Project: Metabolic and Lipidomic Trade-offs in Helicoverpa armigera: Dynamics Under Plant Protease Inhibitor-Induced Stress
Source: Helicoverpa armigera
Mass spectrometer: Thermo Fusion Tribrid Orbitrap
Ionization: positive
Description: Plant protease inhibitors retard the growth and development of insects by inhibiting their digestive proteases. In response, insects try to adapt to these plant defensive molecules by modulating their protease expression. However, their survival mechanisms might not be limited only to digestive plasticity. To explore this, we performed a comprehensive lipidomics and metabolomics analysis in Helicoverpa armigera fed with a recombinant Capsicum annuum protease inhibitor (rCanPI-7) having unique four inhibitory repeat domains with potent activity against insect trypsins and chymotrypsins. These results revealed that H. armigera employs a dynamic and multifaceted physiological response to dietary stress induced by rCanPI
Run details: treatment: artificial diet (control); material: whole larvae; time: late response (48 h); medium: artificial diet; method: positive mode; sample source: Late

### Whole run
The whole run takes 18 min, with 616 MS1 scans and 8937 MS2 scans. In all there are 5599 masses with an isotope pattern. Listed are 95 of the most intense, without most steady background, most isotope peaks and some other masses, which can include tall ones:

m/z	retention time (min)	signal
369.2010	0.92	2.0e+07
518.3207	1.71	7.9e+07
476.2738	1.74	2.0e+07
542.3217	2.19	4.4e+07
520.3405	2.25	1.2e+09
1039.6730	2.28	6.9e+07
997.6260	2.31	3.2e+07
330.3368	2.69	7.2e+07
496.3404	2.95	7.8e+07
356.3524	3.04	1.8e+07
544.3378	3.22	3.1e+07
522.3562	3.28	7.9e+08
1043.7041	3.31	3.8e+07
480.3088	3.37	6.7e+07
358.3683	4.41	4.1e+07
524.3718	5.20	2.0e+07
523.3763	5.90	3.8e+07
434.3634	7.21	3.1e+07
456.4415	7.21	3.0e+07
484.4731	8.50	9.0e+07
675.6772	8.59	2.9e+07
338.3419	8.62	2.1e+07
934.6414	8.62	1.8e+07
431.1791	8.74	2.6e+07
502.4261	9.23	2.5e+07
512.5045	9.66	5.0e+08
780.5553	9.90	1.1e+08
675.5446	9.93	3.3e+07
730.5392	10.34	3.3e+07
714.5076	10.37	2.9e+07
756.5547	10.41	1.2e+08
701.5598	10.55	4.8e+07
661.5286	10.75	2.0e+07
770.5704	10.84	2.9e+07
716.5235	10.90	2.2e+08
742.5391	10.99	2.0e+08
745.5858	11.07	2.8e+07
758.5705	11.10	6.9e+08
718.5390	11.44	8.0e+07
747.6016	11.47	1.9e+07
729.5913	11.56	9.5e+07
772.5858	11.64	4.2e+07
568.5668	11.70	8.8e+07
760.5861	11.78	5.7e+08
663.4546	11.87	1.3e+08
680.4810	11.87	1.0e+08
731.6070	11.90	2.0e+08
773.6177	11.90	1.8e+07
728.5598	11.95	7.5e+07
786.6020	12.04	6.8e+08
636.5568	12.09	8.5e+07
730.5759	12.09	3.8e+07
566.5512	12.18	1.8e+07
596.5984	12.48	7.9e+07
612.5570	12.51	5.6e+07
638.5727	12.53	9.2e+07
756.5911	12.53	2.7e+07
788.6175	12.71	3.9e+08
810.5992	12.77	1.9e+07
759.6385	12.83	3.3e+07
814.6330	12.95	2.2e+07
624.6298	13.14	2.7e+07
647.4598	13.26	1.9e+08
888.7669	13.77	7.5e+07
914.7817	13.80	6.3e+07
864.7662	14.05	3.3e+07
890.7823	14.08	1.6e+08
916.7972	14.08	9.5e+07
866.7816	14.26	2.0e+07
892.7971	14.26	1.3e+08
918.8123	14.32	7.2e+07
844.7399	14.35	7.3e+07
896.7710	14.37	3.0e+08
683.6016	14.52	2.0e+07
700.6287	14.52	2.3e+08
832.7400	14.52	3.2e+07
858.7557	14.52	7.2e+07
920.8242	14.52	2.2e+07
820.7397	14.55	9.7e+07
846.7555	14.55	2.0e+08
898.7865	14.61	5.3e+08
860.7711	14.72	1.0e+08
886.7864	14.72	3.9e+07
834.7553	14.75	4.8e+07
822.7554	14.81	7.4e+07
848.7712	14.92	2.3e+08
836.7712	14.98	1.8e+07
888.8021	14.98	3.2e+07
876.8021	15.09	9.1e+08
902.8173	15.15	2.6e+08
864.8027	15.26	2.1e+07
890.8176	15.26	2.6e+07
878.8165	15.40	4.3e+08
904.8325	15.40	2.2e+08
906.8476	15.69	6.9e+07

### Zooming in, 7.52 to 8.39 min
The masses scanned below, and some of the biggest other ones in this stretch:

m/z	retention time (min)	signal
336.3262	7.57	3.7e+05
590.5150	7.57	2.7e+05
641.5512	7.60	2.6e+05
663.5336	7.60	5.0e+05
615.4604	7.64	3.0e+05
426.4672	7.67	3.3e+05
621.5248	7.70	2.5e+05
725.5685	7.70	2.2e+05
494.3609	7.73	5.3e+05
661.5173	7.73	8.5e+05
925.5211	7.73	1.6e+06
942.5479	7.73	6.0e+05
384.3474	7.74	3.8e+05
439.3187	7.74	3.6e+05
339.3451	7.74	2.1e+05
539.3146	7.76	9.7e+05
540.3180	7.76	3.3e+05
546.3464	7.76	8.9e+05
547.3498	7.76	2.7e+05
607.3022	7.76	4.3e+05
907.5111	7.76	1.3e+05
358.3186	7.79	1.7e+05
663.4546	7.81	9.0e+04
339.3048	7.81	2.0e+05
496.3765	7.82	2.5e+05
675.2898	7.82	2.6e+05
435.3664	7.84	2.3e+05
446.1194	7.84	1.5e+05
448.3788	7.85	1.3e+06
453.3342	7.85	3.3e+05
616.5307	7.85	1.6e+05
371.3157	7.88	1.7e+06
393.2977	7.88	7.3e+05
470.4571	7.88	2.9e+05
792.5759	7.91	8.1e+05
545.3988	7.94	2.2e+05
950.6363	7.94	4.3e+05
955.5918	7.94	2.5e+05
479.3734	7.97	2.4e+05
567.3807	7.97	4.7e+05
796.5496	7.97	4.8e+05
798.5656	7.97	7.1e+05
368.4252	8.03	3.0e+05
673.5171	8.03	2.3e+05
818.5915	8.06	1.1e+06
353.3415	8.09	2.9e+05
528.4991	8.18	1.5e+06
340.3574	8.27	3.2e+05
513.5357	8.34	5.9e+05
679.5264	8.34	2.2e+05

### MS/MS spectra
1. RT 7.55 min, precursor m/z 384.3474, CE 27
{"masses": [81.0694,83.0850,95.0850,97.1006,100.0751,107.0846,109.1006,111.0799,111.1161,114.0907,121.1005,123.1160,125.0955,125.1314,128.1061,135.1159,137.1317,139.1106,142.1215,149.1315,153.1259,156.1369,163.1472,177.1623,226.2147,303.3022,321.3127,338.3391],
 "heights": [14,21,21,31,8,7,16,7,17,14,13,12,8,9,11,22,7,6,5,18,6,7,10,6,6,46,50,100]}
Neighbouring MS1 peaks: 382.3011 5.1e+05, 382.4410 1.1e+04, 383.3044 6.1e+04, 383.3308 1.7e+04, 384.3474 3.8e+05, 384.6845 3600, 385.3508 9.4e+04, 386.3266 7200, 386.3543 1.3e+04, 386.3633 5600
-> C23H46NO3+; most likely C23H45NO3 as [M+H]+. No structure assigned. Confidence 0.93.
Peaks: 81.0694 C6H9+ | 83.0850 C6H11+ | 95.0850 C7H11+ | 97.1006 C7H13+ | 100.0751 C5H10NO+ | 107.0846 C8H11+ | 109.1006 C8H13+ | 111.0799 C7H11O+ | 111.1161 C8H15+ | 114.0907 C6H12NO+ | 121.1005 C9H13+ | 123.1160 C9H15+ | 125.0955 C8H13O+ | 125.1314 C9H17+ | 128.1061 C7H14NO+ | 135.1159 C10H15+ | 137.1317 C10H17+ | 139.1106 C9H15O+ | 142.1215 C8H16NO+ | 149.1315 C11H17+ | 153.1259 C10H17O+ | 156.1369 C9H18NO+ | 163.1472 C12H19+ | 177.1623 C13H21+ | 226.2147 C14H28NO+ loss of C9H18O2 | 303.3022 C22H39+ | 321.3127 C22H41O+ loss of CH5NO2 | 338.3391 C22H44NO+ loss of CH2O2
Possible structures for C23H45NO3 [M+H]+ (probability): 23-amino-23-oxotricosanoic acid, NC(=O)CCCCCCCCCCCCCCCCCCCCCC(=O)O, p=0.13 | none of these, p=0.87

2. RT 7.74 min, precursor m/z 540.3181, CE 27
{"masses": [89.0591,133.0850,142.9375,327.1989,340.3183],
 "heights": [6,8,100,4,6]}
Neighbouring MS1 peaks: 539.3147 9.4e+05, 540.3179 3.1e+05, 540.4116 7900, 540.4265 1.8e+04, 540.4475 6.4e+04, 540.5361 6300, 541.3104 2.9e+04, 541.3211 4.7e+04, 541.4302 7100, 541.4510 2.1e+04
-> Small ions: 133.0850 C6H13O3+, 89.0591 C4H9O2+.

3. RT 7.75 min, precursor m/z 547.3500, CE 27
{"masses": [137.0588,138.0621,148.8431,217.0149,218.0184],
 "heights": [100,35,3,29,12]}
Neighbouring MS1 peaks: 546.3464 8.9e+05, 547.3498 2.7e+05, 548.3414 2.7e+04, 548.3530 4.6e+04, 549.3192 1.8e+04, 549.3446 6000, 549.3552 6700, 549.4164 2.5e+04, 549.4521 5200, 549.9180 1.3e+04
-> C28H52NO7S+; most likely C28H48O7S as [M+NH4]+. No structure assigned. The selected precursor is its M+1 isotope peak. Confidence 0.92.

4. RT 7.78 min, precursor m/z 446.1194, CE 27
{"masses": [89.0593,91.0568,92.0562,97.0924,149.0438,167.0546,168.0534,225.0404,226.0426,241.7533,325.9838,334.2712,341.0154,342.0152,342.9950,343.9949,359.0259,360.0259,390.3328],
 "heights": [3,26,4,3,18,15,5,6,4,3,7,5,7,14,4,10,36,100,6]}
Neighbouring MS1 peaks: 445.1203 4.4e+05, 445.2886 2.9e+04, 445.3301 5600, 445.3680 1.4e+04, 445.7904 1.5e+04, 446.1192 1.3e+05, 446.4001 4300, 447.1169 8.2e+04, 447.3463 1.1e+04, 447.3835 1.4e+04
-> Reads as siloxane background ion. A better scan would help confirm this. Confidence 0.93.

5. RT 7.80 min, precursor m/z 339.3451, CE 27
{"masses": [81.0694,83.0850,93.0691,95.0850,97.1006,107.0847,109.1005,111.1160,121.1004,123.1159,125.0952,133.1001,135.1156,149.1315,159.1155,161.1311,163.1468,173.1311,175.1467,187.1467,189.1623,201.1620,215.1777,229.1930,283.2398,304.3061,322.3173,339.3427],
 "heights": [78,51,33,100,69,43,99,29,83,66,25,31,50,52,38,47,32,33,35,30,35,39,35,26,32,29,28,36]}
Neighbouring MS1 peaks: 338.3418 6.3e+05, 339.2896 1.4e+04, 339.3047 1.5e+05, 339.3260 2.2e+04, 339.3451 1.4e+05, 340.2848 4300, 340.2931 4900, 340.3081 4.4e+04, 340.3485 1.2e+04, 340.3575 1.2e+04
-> A weak lead: FA 22:1 amide, C22H43NO, [M+H]+. The selected precursor is its M+1 isotope peak. Confidence 0.91. The spectrum may be mixed.

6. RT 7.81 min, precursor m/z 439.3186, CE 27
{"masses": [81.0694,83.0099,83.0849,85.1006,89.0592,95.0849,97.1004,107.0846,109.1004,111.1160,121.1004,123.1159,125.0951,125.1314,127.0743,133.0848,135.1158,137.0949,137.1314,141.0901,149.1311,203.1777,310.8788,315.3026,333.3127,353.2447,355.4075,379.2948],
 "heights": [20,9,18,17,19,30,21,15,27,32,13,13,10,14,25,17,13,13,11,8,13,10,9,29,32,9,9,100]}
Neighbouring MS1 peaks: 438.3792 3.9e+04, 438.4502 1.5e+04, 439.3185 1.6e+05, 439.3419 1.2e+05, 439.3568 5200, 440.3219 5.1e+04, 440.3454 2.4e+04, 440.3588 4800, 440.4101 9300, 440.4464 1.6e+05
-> Ion formula probably C27H44NaO3+. Confidence 0.69. Likely class: Prenol lipids. A better scan would help confirm this.
Peaks: 81.0694 C6H9+ | 83.0099 C2H4NaO2+ | 83.0849 C6H11+ | 85.1006 C6H13+ | 95.0849 C7H11+ | 97.1004 C7H13+ | 107.0846 C8H11+ | 109.1004 C8H13+ | 111.1160 C8H15+ | 121.1004 C9H13+ | 123.1159 C9H15+ | 125.0951 C8H13O+ | 125.1314 C9H17+ | 127.0743 C7H11O2+ | 135.1158 C10H15+ | 137.0949 C9H13O+ | 137.1314 C10H17+ | 141.0901 C8H13O2+ | 149.1311 C11H17+ | 203.1777 C15H23+ | 315.3026 C23H39+ loss of C4H5NaO3 | 333.3127 C23H41O+ loss of C4H3NaO2 | 379.2948 C25H40NaO+ loss of C2H4O2

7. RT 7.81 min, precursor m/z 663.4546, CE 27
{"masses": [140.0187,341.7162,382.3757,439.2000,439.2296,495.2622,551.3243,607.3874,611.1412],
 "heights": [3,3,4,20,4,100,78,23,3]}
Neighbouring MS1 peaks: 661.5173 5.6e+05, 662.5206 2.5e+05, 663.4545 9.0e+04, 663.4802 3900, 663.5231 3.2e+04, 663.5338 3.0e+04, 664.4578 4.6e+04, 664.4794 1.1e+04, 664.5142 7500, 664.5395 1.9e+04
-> [M+H]+ of C42H63O4P; probably Tris(2,4-di-tert-butylphenyl)phosphate, CC(C)(C)c1ccc(OP(=O)(Oc2ccc(C(C)(C)C)cc2C(C)(C)C)Oc2ccc(C(C)(C)C)cc2C(C)(C)C)c(C(C)(C)C)c1 or a near isomer. Confidence 0.75.
Peaks: 439.2000 C26H32O4P+ | 495.2622 C30H40O4P+ loss of C12H24 | 551.3243 C34H48O4P+ loss of C8H16 | 607.3874 C38H56O4P+ loss of C4H8
Possible structures for C42H63O4P [M+H]+ (probability): Tris(2,4-di-tert-butylphenyl)phosphate, CC(C)(C)c1ccc(OP(=O)(Oc2ccc(C(C)(C)C)cc2C(C)(C)C)Oc2ccc(C(C)(C)C)cc2C(C)(C)C)c(C(C)(C)C)c1, p=0.40 | tris(3,5-ditert-butylphenyl) phosphate, CC(C)(C)c1cc(OP(=O)(Oc2cc(C(C)(C)C)cc(C(C)(C)C)c2)Oc2cc(C(C)(C)C)cc(C(C)(C)C)c2)cc(C(C)(C)C)c1, p=0.04 | none of these, p=0.56

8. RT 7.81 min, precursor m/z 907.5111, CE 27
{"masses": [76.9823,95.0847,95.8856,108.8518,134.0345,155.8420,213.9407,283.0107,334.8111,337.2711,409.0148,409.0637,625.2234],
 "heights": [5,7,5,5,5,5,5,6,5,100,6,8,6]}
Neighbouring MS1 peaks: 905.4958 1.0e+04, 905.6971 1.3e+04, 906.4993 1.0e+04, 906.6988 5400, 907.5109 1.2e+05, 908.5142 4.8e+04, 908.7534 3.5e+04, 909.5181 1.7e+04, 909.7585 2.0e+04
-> Ion formula probably C45H81O14P2+. Confidence 0.60.
Peaks: 95.0847 C7H11+ | 283.0107 C8H13O7P2+ | 337.2711 C21H37O3+
Possible structures (probability): CCCCCC=CCC=CCCCCCCCC(=O)OCC(O)COP(=O)(O)OCC(O)COP(=O)(O)OCC(O)COC(=O)CCCCCCCC=CCC=CCCCCC as [M+H-H2O]+, p=0.13 | CCCCCCCCC=CCCCCCCCC(=O)OCC(COP(=O)(O)OC1C(O)C(O)C(O)C(OP(=O)(O)O)C1O)OC(=O)CCCCCCCC=CCCCCCCCC as [M+H-2H2O]+, p=0.06 | CCCCCC=CCC=CCCCCCCCC(=O)OC(COC(=O)CCCCCCCCCCCCCCCCC)COP(=O)(O)OC1C(O)C(O)C(O)C(OP(=O)(O)O)C1O as [M+H-2H2O]+, p=0.04 | none of these, p=0.77

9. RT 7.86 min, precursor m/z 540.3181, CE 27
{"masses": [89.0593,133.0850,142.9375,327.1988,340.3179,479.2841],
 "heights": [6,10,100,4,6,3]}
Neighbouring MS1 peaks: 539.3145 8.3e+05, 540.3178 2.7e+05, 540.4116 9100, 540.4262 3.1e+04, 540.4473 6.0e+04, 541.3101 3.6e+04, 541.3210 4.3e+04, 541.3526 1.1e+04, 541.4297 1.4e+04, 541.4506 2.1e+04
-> Small ions: 133.0850 C6H13O3+, 89.0593 C4H9O2+.

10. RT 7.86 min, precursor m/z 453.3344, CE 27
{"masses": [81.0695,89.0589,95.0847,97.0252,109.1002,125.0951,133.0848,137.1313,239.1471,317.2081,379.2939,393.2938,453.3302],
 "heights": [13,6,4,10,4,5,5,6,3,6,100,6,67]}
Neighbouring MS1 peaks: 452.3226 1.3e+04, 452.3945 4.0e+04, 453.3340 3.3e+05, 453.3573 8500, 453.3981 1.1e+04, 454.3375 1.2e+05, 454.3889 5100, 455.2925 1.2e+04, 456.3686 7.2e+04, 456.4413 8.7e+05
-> C28H46NaO3+; most likely C28H46O3 as [M+Na]+. No structure assigned. This ion alone may not settle the call. Confidence 0.82.
Peaks: 81.0695 C6H9+ | 97.0252 C3H6NaO2+ | 125.0951 C8H13O+ | 137.1313 C10H17+ | 379.2939 C25H40NaO+ loss of C3H6O2 | 453.3302 C28H46NaO3+ (precursor)

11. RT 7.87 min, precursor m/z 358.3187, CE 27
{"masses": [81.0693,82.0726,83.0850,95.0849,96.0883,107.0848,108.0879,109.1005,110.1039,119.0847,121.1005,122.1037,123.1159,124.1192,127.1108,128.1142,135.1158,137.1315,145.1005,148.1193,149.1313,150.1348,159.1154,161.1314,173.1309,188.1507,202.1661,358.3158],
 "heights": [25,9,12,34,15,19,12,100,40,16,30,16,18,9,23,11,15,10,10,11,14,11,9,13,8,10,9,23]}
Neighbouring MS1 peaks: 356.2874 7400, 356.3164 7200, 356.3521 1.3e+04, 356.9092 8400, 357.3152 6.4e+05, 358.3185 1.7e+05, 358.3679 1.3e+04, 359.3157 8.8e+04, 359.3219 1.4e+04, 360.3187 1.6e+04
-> Ion formula C25H41O+; adduct and structure open. The selected precursor is its M+1 isotope peak. Confidence 0.97.

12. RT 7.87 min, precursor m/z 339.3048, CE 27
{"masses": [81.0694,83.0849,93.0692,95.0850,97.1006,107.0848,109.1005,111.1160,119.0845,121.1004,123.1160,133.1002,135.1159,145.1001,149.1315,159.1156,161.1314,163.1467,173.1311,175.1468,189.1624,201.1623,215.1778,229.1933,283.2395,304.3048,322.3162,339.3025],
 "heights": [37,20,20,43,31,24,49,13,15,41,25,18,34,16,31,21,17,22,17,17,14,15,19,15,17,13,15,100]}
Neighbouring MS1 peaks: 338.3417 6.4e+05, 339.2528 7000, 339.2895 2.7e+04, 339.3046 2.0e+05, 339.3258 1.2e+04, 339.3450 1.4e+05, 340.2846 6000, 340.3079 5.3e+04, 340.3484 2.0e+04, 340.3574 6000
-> Ion formula probably C25H39+. Confidence 0.58.
Peaks: 81.0694 C6H9+ | 83.0849 C6H11+ | 93.0692 C7H9+ | 95.0850 C7H11+ | 97.1006 C7H13+ | 107.0848 C8H11+ | 109.1005 C8H13+ | 111.1160 C8H15+ | 119.0845 C9H11+ | 121.1004 C9H13+ | 123.1160 C9H15+ | 133.1002 C10H13+ | 135.1159 C10H15+ | 145.1001 C11H13+ loss of C14H26 | 149.1315 C11H17+ loss of C14H22 | 159.1156 C12H15+ loss of C13H24 | 161.1314 C12H17+ loss of C13H22 | 163.1467 C12H19+ loss of C13H20 | 173.1311 C13H17+ loss of C12H22 | 175.1468 C13H19+ loss of C12H20 | 189.1624 C14H21+ loss of C11H18 | 201.1623 C15H21+ loss of C10H18 | 215.1778 C16H23+ loss of C9H16 | 229.1933 C17H25+ loss of C8H14 | 283.2395 C21H31+ loss of C4H8 | 339.3025 C25H39+ (precursor)
Possible structures for C25H42O2 [M+H-2H2O]+ (probability): CC(=CCCC(C)C1CCC2(C)CC3(O)C(C)CCC3C(C)=CCC12)CO, p=0.11 | CC(=CCCC(C)C1(O)CCC(C)=CCC=C(C)CCC=C(C)CC1)CO, p=0.04 | none of these, p=0.85

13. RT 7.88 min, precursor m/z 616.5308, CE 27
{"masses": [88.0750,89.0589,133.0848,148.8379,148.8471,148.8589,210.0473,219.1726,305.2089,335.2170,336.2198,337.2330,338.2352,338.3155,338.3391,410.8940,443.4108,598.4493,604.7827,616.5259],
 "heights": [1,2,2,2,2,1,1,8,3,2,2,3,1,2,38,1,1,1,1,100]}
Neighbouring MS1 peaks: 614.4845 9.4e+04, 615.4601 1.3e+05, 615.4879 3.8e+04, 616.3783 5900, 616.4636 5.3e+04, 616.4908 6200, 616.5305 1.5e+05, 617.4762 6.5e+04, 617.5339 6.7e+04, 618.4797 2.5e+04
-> Ion formula probably C39H70NO4+. Confidence 0.65.
Peaks: 219.1726 C15H23O+ | 305.2089 C19H29O3+ | 338.3391 C22H44NO+ | 616.5259 C39H70NO4+ (precursor)
Possible structures for C39H69NO4 [M+H]+ (probability): CCCCCCCCCCCCCCCCCCCC(=O)NCCOC(=O)CCc1cc(C(C)(C)C)c(O)c(C(C)(C)C)c1 (in silico), p=0.10 | none of these, p=0.90

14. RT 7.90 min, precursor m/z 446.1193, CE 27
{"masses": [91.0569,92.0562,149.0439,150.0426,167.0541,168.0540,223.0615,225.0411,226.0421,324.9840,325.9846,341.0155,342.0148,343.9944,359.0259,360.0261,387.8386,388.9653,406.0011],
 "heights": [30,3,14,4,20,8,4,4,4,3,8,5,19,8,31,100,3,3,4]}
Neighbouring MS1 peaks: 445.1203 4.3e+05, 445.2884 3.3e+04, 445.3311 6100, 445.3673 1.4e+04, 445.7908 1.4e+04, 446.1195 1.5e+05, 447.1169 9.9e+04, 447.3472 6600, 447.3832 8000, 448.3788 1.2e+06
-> Reads as siloxane background ion. Confidence 0.95.

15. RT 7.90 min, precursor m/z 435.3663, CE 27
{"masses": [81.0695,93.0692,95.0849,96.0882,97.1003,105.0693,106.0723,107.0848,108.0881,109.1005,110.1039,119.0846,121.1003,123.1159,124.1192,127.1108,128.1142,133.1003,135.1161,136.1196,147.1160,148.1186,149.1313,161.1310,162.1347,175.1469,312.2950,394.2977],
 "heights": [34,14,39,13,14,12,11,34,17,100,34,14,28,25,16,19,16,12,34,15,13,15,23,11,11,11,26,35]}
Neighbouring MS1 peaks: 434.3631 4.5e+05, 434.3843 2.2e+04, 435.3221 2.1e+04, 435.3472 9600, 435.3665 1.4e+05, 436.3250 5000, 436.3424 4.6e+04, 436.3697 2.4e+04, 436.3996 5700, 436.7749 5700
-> C27H48NO3+; most likely C27H44O3 as [M+NH4]+. No structure assigned. The selected precursor is its M+1 isotope peak. Confidence 0.87.

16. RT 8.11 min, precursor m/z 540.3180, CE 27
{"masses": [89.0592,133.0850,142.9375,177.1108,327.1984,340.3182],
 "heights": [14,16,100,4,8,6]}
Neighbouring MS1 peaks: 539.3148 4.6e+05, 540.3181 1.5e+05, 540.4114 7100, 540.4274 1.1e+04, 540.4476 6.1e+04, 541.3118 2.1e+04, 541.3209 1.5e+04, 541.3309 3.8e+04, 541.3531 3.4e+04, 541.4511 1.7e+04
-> Small ions: 133.0850 C6H13O3+, 89.0592 C4H9O2+.

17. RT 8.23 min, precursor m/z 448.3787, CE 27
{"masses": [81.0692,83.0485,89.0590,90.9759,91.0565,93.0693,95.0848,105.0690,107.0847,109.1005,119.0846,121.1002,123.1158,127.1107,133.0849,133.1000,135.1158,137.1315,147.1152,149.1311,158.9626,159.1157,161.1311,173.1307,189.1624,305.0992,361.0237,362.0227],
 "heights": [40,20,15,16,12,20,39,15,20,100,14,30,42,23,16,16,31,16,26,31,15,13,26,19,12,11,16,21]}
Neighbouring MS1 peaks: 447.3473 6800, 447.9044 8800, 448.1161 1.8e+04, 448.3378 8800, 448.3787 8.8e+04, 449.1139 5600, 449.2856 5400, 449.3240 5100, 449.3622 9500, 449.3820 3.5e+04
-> This mass peaks at the same time as that of scan 10, and together they fit one molecule, C28H46O3, as [M+Na]+ there and [M+NH4]+ here. The ion is then C28H50NO3+.
Peaks: 81.0692 C6H9+ | 83.0485 C5H7O+ | 93.0693 C7H9+ | 95.0848 C7H11+ | 105.0690 C8H9+ | 107.0847 C8H11+ | 109.1005 C8H13+ | 119.0846 C9H11+ | 121.1002 C9H13+ | 123.1158 C9H15+ | 127.1107 C8H15O+ | 133.1000 C10H13+ | 135.1158 C10H15+ | 137.1315 C10H17+ | 147.1152 C11H15+ | 149.1311 C11H17+ | 159.1157 C12H15+ | 161.1311 C12H17+ | 173.1307 C13H17+ | 189.1624 C14H21+

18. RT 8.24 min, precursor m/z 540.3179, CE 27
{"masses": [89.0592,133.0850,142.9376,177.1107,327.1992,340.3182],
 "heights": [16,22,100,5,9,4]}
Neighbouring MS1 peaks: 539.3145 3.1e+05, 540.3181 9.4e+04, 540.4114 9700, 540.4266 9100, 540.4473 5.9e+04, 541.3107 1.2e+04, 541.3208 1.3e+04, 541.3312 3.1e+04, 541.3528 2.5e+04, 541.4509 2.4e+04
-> Small ions: 133.0850 C6H13O3+, 89.0592 C4H9O2+.

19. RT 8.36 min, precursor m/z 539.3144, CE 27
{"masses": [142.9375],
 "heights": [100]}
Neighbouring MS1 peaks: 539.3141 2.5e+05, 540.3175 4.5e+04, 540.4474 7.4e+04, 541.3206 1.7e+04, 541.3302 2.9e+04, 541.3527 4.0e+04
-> Formula candidates: C30H52O2PS2+, score 0.76.

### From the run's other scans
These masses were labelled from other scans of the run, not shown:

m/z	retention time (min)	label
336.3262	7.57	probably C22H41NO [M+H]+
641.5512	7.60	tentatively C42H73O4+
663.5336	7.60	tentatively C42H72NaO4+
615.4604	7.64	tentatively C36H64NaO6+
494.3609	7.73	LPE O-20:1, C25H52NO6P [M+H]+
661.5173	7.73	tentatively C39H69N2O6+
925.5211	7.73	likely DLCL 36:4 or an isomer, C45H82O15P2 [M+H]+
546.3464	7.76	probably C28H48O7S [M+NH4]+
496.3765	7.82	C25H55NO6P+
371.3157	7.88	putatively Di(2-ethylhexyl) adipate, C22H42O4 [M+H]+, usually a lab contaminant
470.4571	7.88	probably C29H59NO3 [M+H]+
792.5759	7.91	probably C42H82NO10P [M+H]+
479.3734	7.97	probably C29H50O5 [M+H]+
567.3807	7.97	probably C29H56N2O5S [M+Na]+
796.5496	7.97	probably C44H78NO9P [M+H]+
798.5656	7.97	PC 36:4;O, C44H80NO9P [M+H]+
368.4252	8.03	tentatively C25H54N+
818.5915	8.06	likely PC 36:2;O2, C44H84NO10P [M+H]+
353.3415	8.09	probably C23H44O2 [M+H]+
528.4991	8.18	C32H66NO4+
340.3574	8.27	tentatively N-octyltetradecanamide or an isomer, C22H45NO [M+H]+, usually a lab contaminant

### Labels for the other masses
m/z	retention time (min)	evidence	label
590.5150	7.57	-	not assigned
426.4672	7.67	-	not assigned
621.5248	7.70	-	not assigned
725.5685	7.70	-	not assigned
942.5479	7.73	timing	probably [M+NH4]+ of the molecule that gives 925.5211 (likely DLCL 36:4 or an isomer)
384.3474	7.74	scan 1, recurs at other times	probably C23H45NO3 [M+H]+ (perhaps background, or a peak's tail)
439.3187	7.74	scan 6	tentatively C27H44NaO3+
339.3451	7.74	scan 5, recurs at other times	perhaps an isotope peak of C22H44NO+ (perhaps background, or a peak's tail)
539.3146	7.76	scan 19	not assigned
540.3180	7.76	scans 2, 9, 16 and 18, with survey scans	probably an isotope peak of 539.3146
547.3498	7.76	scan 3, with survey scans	probably an isotope peak of 546.3464
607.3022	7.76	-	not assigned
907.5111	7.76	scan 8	tentatively C45H81O14P2+
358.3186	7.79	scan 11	perhaps an isotope peak of C25H41O+
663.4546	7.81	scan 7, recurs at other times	likely Tris(2,4-di-tert-butylphenyl)phosphate or an isomer, C42H63O4P [M+H]+, usually a lab contaminant (perhaps background, or a peak's tail)
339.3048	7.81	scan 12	tentatively C25H39+
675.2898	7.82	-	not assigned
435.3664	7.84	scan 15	perhaps an isotope peak of C27H48NO3+
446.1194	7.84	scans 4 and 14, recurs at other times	probably a siloxane background ion (perhaps background, or a peak's tail)
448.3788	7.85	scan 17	probably C28H46O3 [M+NH4]+
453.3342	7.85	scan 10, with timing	probably [M+Na]+ of the molecule that gives 448.3788 (C28H46O3)
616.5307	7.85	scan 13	tentatively C39H70NO4+
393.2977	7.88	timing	probably [M+Na]+ of the molecule that gives 371.3157 (putatively Di(2-ethylhexyl) adipate), usually a lab contaminant
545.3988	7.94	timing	probably [M+H]+ of the molecule that gives 567.3807 (C29H56N2O5S)
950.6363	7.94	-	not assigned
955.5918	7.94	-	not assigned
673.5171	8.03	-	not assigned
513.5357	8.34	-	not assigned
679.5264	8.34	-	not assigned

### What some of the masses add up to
- At 7.73 min, 2 masses probably come from one molecule, likely DLCL 36:4 or an isomer (C45H82O15P2): 925.5211 [M+H]+ and 942.5479 [M+NH4]+.
- At 7.85 min, 2 masses probably come from one molecule, C28H46O3: 448.3788 [M+NH4]+ and 453.3342 [M+Na]+.
- At 7.88 min, 2 masses probably come from one molecule, putatively Di(2-ethylhexyl) adipate (C22H42O4), usually a lab contaminant: 371.3157 [M+H]+ and 393.2977 [M+Na]+.
- At 7.97 min, 2 masses probably come from one molecule, C29H56N2O5S: 567.3807 [M+Na]+ and 545.3988 [M+H]+.